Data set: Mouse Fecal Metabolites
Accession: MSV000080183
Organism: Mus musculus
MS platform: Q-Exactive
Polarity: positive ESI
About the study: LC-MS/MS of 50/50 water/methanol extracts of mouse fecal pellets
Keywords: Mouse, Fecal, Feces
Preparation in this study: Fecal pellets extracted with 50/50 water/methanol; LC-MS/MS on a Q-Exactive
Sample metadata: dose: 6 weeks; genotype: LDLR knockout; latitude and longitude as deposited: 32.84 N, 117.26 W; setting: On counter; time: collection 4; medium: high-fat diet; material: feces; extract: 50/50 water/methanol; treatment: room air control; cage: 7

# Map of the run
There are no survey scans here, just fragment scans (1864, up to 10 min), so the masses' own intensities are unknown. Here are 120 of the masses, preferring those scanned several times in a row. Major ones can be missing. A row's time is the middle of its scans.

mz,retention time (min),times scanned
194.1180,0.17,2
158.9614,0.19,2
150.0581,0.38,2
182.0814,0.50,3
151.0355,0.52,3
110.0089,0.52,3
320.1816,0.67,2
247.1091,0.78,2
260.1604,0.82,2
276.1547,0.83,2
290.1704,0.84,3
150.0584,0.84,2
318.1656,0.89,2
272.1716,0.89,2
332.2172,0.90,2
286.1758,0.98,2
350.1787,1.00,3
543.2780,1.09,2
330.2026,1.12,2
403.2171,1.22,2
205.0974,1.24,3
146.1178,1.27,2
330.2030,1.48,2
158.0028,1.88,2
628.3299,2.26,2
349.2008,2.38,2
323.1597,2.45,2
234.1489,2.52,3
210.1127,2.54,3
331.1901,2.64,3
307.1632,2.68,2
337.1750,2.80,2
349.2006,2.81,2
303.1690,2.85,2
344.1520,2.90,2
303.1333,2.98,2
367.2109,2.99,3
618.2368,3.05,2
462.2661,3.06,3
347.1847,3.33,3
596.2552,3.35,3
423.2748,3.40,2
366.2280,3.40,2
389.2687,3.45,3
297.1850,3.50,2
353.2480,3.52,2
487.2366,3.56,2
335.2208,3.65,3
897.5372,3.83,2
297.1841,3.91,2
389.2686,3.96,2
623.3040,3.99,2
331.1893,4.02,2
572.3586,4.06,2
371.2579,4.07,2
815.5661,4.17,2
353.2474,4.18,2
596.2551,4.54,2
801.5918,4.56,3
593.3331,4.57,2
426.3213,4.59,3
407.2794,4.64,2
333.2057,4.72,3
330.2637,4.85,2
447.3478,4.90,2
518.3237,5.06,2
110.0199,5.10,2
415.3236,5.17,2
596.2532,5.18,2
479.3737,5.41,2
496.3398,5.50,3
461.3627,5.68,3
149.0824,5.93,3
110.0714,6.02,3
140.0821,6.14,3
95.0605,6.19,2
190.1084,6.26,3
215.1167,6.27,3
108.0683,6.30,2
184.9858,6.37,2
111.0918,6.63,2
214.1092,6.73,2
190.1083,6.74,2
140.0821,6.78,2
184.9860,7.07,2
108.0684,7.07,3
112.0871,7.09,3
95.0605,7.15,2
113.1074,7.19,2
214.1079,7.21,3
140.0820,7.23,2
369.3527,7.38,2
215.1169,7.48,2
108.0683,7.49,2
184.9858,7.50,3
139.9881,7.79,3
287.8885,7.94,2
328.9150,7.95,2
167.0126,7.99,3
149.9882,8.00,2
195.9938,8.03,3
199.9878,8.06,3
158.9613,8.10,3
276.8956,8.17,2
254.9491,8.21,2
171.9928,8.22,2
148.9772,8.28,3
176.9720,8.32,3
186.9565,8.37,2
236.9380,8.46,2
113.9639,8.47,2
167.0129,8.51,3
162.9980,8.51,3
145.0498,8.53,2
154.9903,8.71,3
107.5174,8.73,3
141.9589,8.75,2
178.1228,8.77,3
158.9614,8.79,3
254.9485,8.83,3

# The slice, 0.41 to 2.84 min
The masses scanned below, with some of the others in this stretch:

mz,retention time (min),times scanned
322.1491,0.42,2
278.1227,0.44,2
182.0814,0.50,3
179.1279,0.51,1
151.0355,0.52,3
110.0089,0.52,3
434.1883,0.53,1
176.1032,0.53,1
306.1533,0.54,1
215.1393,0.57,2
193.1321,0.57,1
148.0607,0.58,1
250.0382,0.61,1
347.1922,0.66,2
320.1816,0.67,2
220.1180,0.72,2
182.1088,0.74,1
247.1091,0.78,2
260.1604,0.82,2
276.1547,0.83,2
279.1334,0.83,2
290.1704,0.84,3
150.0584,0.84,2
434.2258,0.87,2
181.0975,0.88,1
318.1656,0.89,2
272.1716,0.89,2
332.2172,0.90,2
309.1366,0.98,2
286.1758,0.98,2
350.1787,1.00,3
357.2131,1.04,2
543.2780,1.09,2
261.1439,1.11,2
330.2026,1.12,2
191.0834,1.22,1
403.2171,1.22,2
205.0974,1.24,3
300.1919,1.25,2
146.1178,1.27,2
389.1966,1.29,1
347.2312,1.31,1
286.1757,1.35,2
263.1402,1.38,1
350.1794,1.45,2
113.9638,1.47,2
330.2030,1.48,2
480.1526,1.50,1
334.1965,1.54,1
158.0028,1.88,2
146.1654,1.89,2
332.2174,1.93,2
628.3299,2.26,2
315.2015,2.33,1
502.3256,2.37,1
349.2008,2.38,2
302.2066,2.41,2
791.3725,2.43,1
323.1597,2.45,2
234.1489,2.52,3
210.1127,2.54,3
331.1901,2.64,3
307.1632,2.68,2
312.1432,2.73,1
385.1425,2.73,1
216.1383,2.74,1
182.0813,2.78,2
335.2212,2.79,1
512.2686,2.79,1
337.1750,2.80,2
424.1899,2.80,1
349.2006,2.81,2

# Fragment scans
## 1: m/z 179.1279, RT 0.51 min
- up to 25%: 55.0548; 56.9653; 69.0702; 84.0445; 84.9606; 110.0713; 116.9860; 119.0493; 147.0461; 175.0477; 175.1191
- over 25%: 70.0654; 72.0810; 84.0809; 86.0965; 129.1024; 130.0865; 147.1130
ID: Small ions: 147.1130 C6H15N2O2+, 86.0965 C5H12N+, 84.0809 C5H10N+, 72.0810 C4H10N+, 70.0654 C4H8N+.

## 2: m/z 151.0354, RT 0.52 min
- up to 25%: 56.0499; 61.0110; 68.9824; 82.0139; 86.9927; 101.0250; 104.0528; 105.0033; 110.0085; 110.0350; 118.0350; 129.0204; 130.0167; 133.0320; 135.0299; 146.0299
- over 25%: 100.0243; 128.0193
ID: Reads as magnesium adduct ion (MgC5H7N2O2+).

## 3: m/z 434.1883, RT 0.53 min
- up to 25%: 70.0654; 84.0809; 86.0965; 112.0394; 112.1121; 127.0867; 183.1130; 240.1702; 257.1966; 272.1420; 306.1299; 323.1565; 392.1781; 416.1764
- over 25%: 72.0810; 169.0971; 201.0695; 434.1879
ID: Likely formula C17H31N5O4S2 ([M+H]+, ion C17H32N5O4S2+). Class: Carboxylic acids and derivatives.
Peak formulas, by exact mass:
- 434.1879 = C17H32N5O4S2+ precursor
- 416.1764 = C17H30N5O3S2+ (H2O lost)
- 392.1781 = C15H30N5O3S2+ (C2H2O lost)
- 323.1565 = C12H27N4O2S2+
- 306.1299 = C12H24N3O2S2+
- 272.1420 = C12H22N3O2S+
- 257.1966 = C12H25N4O2+
- 240.1702 = C12H22N3O2+
- 183.1130 = C9H15N2O2+
- 169.0971 = C8H13N2O2+
- 127.0867 = C6H11N2O+
- 112.1121 = C7H14N+
- 112.0394 = C5H6NO2+
- 86.0965 = C5H12N+
- 84.0809 = C5H10N+
- 72.0810 = C4H10N+
- 70.0654 = C4H8N+

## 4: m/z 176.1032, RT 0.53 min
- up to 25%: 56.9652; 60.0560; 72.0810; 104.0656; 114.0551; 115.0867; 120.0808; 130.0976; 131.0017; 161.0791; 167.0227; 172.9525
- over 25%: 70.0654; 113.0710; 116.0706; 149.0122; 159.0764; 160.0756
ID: Likely Citrulline, NC(=O)NCCCC(N)C(=O)O (C6H13N3O3, [M+H]+). Class: Carboxylic acids and derivatives.
Chance of each structure for C6H13N3O3 [M+H]+:
- 89% Citrulline, NC(=O)NCCCC(N)C(=O)O
- 11% none of these
Peak formulas, by exact mass:
- 159.0764 = C6H11N2O3+ (NH3 lost)
- 130.0976 = C5H12N3O+ (CH2O2 lost)
- 116.0706 = C5H10NO2+ (piece *CCCC(N)C(=O)O)
- 115.0867 = C5H11N2O+ (CH3NO2 lost)
- 114.0551 = C5H8NO2+ (CH6N2O lost)
- 113.0710 = C5H9N2O+ (CH5NO2 lost)
- 72.0810 = C4H10N+
- 70.0654 = C4H8N+

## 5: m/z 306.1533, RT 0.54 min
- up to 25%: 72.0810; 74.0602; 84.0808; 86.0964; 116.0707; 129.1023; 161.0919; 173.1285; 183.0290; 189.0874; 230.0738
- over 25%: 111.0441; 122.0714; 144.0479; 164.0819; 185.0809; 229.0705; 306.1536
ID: Tentative composition C13H24NO7+. A better scan would help confirm this.

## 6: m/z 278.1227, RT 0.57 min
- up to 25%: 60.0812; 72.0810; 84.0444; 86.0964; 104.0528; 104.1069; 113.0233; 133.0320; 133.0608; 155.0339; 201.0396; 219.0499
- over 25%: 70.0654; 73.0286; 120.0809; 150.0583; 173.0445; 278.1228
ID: Tentative composition C11H20NO7+. A better scan would help confirm this.
Chance of each structure for C11H20NO7 [M]+:
- 21% C[N+](C)(C)CCOC(=O)CC(O)(CC(=O)O)C(=O)O
- 8% C[N+](C)(C)CCOC(=O)C(O)(CC(=O)O)CC(=O)O
- 8% C[N+](C)(C)CCOC(=O)CC(C(=O)O)C(O)C(=O)O
- 5% C[N+](C)(C)CCOC(=O)C(O)C(CC(=O)O)C(=O)O
- 58% none of these
Peak formulas, by exact mass:
- 278.1228 = C11H20NO7+ precursor
- 219.0499 = C8H11O7+ (C3H9N lost)
- 201.0396 = C8H9O6+
- 173.0445 = C7H9O5+
- 120.0809 = C8H10N+
- 113.0233 = C5H5O3+
- 104.1069 = C5H14NO+
- 86.0964 = C5H12N+
- 84.0444 = C4H6NO+
- 73.0286 = C3H5O2+
- 72.0810 = C4H10N+
- 70.0654 = C4H8N+
- 60.0812 = C3H10N+

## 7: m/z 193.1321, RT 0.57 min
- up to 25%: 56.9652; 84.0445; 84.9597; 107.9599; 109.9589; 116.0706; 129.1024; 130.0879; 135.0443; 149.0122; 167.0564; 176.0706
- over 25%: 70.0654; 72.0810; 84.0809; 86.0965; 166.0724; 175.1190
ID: Tentative composition C9H18N2NaO+. Another ion of the same compound would help confirm this.

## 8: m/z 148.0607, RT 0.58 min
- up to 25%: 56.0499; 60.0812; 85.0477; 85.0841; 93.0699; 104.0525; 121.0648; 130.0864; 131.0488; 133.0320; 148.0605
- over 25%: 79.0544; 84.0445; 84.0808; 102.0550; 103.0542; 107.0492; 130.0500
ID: [M+H]+ of C5H9NO4; probably glutamic acid, NC(CCC(=O)O)C(=O)O or a near isomer.

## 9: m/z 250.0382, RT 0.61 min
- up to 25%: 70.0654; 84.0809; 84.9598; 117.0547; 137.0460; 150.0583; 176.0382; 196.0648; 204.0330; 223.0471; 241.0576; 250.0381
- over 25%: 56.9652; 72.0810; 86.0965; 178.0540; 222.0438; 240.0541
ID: Neutral losses: CO to 222.0438. Small ions: 117.0547 C5H9O3+, 84.0809 C5H10N+, 72.0810 C4H10N+, 70.0654 C4H8N+.

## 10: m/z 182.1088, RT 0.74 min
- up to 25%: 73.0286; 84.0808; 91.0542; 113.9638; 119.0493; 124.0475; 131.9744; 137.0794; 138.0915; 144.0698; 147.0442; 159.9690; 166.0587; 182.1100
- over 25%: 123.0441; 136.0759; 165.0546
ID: No confident match or formula.

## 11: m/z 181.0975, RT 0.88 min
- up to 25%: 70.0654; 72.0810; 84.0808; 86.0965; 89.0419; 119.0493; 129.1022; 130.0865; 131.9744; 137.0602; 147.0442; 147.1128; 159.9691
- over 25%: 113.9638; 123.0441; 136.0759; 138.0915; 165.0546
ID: Ion formula C9H13N2O2+; adduct and structure open.
Peak formulas, by exact mass:
- 138.0915 = C8H12NO+ (HNCO lost)
- 137.0602 = C8H9O2+ (CH4N2 lost)
- 136.0759 = C8H10NO+ (CH3NO lost)
- 123.0441 = C7H7O2+ (C2H6N2 lost)
- 119.0493 = C8H7O+ (CH6N2O lost)
- 84.0808 = C5H10N+ (C4H3NO2 lost)
- 72.0810 = C4H10N+
- 70.0654 = C4H8N+

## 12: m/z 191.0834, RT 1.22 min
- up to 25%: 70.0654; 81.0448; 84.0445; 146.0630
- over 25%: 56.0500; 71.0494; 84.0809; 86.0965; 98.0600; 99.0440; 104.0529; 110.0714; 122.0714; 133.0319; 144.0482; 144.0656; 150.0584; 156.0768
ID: Neutral losses: CH3NO to 146.0630. Small ions: 86.0965 C5H12N+, 84.0809 C5H10N+, 84.0445 C4H6NO+, 81.0448 C4H5N2+, 71.0494 C4H7O+, 70.0654 C4H8N+, 56.0500 C3H6N+.

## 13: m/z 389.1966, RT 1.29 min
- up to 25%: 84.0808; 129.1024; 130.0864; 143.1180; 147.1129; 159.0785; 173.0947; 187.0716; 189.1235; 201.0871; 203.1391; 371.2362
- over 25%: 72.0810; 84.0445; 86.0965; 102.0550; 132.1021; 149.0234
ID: Small ions: 147.1129 C6H15N2O2+, 143.1180 C7H15N2O+, 132.1021 C6H14NO2+, 130.0864 C6H12NO2+, 129.1024 C6H13N2O+, 102.0550 C4H8NO2+, 86.0965 C5H12N+, 84.0808 C5H10N+, 84.0445 C4H6NO+, 72.0810 C4H10N+.

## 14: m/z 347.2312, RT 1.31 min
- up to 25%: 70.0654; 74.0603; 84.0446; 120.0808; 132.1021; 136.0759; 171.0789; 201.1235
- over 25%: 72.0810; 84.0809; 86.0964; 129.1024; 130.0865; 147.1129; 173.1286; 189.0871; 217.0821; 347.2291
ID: Likely formula C15H30N4O5 ([M+H]+, ion C15H31N4O5+).
Peak formulas, by exact mass:
- 347.2291 = C15H31N4O5+ precursor
- 217.0821 = C8H13N2O5+
- 201.1235 = C9H17N2O3+
- 189.0871 = C7H13N2O4+
- 173.1286 = C8H17N2O2+
- 171.0789 = C10H9N3+•
- 147.1129 = C6H15N2O2+
- 136.0759 = C8H10NO+
- 132.1021 = C6H14NO2+
- 130.0865 = C6H12NO2+
- 129.1024 = C6H13N2O+
- 120.0808 = C8H10N+
- 86.0964 = C5H12N+
- 84.0809 = C5H10N+
- 84.0446 = C4H6NO+
- 74.0603 = C3H8NO+
- 72.0810 = C4H10N+
- 70.0654 = C4H8N+

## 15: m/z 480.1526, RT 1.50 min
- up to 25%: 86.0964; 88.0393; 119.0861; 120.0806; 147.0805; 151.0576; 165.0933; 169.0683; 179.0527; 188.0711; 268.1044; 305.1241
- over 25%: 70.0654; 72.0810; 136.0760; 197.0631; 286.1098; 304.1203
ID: Neutral losses: C6H8O6 to 304.1203. Small ions: 136.0760 C8H10NO+, 120.0806 C8H10N+, 119.0861 C9H11+, 88.0393 C3H6NO2+, 86.0964 C5H12N+, 72.0810 C4H10N+, 70.0654 C4H8N+.

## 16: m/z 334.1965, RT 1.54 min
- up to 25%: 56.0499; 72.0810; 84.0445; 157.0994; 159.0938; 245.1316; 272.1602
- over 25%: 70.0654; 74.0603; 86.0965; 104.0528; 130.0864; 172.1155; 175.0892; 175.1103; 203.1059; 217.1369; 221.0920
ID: Likely formula C14H27N3O6 ([M+H]+, ion C14H28N3O6+). A better scan would help confirm this.
Chance of each structure for C14H27N3O6 [M+H]+:
- 15% Thr-Thr-Leu, CC(C)CC(NC(=O)C(NC(=O)C(N)C(C)O)C(C)O)C(=O)O
- 5% Thr-Thr-Ile, CCC(C)C(NC(=O)C(NC(=O)C(N)C(C)O)C(C)O)C(=O)O
- 80% none of these
Peak formulas, by exact mass:
- 272.1602 = C12H22N3O4+ (C2H6O2 lost)
- 221.0920 = C11H13N2O3+
- 203.1059 = C13H15O2+
- 175.1103 = C10H13N3+•
- 130.0864 = C6H12NO2+
- 86.0965 = C5H12N+
- 84.0445 = C4H6NO+
- 74.0603 = C3H8NO+
- 72.0810 = C4H10N+
- 70.0654 = C4H8N+
- 56.0499 = C3H6N+

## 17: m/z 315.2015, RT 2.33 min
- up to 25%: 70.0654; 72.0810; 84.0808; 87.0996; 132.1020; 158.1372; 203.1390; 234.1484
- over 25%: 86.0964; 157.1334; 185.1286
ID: Likely formula C14H26N4O4 ([M+H]+, ion C14H27N4O4+).
Peak formulas, by exact mass:
- 203.1390 = C9H19N2O3+
- 185.1286 = C9H17N2O2+
- 157.1334 = C8H17N2O+
- 132.1020 = C6H14NO2+
- 86.0964 = C5H12N+
- 72.0810 = C4H10N+
- 70.0654 = C4H8N+

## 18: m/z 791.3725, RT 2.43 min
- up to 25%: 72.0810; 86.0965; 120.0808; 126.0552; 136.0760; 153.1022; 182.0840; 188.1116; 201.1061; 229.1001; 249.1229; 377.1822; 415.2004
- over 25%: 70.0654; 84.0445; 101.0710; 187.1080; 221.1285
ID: Small ions: 136.0760 C8H10NO+, 126.0552 C6H8NO2+, 120.0808 C8H10N+, 101.0710 C4H9N2O+, 86.0965 C5H12N+, 84.0445 C4H6NO+, 70.0654 C4H8N+.

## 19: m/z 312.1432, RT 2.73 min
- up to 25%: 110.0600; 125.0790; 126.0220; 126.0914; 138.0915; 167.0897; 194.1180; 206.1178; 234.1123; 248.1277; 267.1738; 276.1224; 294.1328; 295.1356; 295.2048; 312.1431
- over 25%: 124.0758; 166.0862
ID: Likely formula C15H21NO6 ([M+H]+, ion C15H22NO6+).
Chance of each structure for C15H21NO6 [M+H]+:
- 14% Domoic acid, CC(=CC=CC(C)C(=O)O)C1CNC(C(=O)O)C1CC(=O)O
- 86% none of these
Peak formulas, by exact mass:
- 312.1431 = C15H22NO6+ precursor
- 294.1328 = C15H20NO5+ (H2O lost)
- 276.1224 = C15H18NO4+ (2 H2O lost)
- 248.1277 = C14H18NO3+ (CH2O2 + H2O lost)
- 234.1123 = C13H16NO3+ (C2H6O3 lost)
- 206.1178 = C12H16NO2+
- 166.0862 = C9H12NO2+
- 138.0915 = C8H12NO+
- 124.0758 = C7H10NO+
- 110.0600 = C6H8NO+

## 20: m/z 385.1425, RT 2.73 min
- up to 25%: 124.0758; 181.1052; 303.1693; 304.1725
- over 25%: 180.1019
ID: Small ions: 124.0758 C7H10NO+. Tentative formulas, best first: C17H25N2O6S+, score 0.47.

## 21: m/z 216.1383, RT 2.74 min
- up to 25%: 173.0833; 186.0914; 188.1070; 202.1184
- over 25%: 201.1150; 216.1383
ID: Likely formula C14H17NO ([M+H]+, ion C14H18NO+).
Chance of each structure for C14H17NO [M+H]+:
- 6% 6-methoxy-4a-methyl-1,2,3,4-tetrahydrocarbazole, COc1ccc2c(c1)C1(C)CCCCC1=N2
- 5% 7-methoxy-9-methyl-1,2,3,4-tetrahydrocarbazole, COc1ccc2c3c(n(C)c2c1)CCCC3
- 5% 8-methoxy-5-methyl-2,3,4,9-tetrahydro-1H-carbazole, COc1ccc(C)c2c3c([nH]c12)CCCC3
- 4% COc1cc2c3c(c1)c(C)c(C)n3CCC2
- 4% 8-methoxy-9-methyl-1,2,3,4-tetrahydrocarbazole, COc1cccc2c3c(n(C)c12)CCCC3
- 76% none of these
Peak formulas, by exact mass:
- 216.1383 = C14H18NO+ precursor
- 201.1150 = C13H15NO+•
- 188.1070 = C12H14NO+ (C2H4 lost)

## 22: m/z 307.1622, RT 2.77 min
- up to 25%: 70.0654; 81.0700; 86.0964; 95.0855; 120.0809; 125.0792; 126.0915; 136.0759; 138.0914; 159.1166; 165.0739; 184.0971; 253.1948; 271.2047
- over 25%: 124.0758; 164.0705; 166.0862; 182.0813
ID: Small ions: 138.0914 C8H12NO+, 136.0759 C8H10NO+, 126.0915 C7H12NO+, 124.0758 C7H10NO+, 120.0809 C8H10N+, 95.0855 C7H11+, 86.0964 C5H12N+, 81.0700 C6H9+, 70.0654 C4H8N+.

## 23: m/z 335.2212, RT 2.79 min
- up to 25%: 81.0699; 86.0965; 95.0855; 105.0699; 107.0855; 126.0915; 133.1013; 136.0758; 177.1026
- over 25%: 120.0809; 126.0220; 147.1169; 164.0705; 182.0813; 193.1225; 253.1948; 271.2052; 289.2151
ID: Neutral losses: CH2O2 to 289.2151, CH2O2 + H2O to 271.2052. Small ions: 147.1169 C11H15+, 133.1013 C10H13+, 126.0915 C7H12NO+, 120.0809 C8H10N+, 107.0855 C8H11+, 105.0699 C8H9+, 95.0855 C7H11+, 86.0965 C5H12N+, 81.0699 C6H9+.

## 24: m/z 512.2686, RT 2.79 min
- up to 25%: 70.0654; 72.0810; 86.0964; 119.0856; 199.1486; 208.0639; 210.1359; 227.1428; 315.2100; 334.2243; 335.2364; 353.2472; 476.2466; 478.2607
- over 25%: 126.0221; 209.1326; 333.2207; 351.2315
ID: Likely formula C26H41NO7S ([M+H]+, ion C26H42NO7S+). Class: Steroids and steroid derivatives.
Chance of each structure for C26H41NO7S [M+H]+:
- 11% CC(CCC(=O)NCCS(=O)(=O)O)C1CCC2C3C(O)CC4=CC(=O)CCC4(C)C3CC(O)C12C (in silico)
- 89% none of these
Peak formulas, by exact mass:
- 476.2466 = C26H38NO5S+ (2 H2O lost)
- 353.2472 = C24H33O2+
- 351.2315 = C24H31O2+
- 335.2364 = C24H31O+
- 333.2207 = C24H29O+
- 315.2100 = C24H27+
- 227.1428 = C16H19O+
- 209.1326 = C16H17+
- 208.0639 = C7H14NO4S+
- 199.1486 = C15H19+
- 126.0221 = C2H8NO3S+
- 119.0856 = C9H11+
- 86.0964 = C5H12N+
- 72.0810 = C4H10N+
- 70.0654 = C4H8N+

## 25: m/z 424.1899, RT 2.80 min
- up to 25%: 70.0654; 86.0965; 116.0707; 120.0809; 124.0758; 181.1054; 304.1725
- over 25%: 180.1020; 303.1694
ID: Small ions: 124.0758 C7H10NO+, 86.0965 C5H12N+. Tentative formulas, best first: C20H30N3O5S+, score 0.43.

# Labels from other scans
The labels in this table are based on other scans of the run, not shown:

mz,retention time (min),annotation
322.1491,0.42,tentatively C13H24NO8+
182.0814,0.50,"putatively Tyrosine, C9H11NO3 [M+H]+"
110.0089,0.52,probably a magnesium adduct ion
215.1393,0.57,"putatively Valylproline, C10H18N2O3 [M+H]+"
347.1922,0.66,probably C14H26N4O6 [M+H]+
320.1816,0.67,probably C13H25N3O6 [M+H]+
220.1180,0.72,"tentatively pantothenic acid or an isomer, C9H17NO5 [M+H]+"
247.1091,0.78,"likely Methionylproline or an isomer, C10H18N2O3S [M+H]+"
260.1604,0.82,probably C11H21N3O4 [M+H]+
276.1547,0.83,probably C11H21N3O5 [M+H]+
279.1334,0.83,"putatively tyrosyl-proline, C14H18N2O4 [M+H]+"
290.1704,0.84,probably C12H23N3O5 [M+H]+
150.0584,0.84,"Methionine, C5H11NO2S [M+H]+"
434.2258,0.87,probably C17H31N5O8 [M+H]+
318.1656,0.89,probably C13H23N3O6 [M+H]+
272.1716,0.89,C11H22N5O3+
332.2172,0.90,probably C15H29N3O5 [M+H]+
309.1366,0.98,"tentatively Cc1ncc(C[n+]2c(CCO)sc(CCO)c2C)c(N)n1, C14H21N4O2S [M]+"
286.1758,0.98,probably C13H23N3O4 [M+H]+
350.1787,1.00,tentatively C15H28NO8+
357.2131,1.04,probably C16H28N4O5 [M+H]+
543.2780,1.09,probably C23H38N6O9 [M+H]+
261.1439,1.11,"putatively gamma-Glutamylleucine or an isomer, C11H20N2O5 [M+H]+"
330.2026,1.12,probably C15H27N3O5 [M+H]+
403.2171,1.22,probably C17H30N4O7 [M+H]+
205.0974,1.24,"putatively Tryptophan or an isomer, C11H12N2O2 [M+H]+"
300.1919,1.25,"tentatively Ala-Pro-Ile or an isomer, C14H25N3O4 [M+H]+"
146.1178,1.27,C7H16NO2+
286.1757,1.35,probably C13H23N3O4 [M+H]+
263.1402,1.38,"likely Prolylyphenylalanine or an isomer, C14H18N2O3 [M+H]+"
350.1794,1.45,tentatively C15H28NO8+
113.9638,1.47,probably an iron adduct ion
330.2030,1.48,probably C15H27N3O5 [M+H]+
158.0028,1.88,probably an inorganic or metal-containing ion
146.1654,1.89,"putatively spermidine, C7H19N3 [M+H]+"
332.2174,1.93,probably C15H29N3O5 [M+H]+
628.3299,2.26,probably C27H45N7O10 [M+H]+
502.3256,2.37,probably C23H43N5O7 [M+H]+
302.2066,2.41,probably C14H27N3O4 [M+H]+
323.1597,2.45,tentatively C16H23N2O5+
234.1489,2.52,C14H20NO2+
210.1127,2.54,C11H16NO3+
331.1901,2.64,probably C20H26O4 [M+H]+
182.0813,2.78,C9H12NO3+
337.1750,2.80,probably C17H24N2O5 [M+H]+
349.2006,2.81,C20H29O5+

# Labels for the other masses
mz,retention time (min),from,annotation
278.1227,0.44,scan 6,tentatively C11H20NO7+
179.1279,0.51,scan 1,unknown
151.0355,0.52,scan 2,probably a magnesium adduct ion
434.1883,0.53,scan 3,probably C17H31N5O4S2 [M+H]+
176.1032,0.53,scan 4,"likely Citrulline, C6H13N3O3 [M+H]+"
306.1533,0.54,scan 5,tentatively C13H24NO7+
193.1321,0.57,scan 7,tentatively C9H18N2NaO+
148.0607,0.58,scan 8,"likely glutamic acid or an isomer, C5H9NO4 [M+H]+"
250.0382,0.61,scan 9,unknown
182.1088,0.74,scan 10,unknown
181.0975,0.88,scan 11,C9H13N2O2+
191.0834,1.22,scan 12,unknown
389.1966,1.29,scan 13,unknown
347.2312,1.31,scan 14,probably C15H30N4O5 [M+H]+
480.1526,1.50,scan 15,unknown
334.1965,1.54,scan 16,probably C14H27N3O6 [M+H]+
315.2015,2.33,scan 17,probably C14H26N4O4 [M+H]+
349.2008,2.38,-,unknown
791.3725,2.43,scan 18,unknown
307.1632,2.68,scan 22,unknown
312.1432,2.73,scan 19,probably C15H21NO6 [M+H]+
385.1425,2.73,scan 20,unknown
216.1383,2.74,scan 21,probably C14H17NO [M+H]+
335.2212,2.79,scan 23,unknown
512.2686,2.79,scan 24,probably C26H41NO7S [M+H]+
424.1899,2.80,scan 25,unknown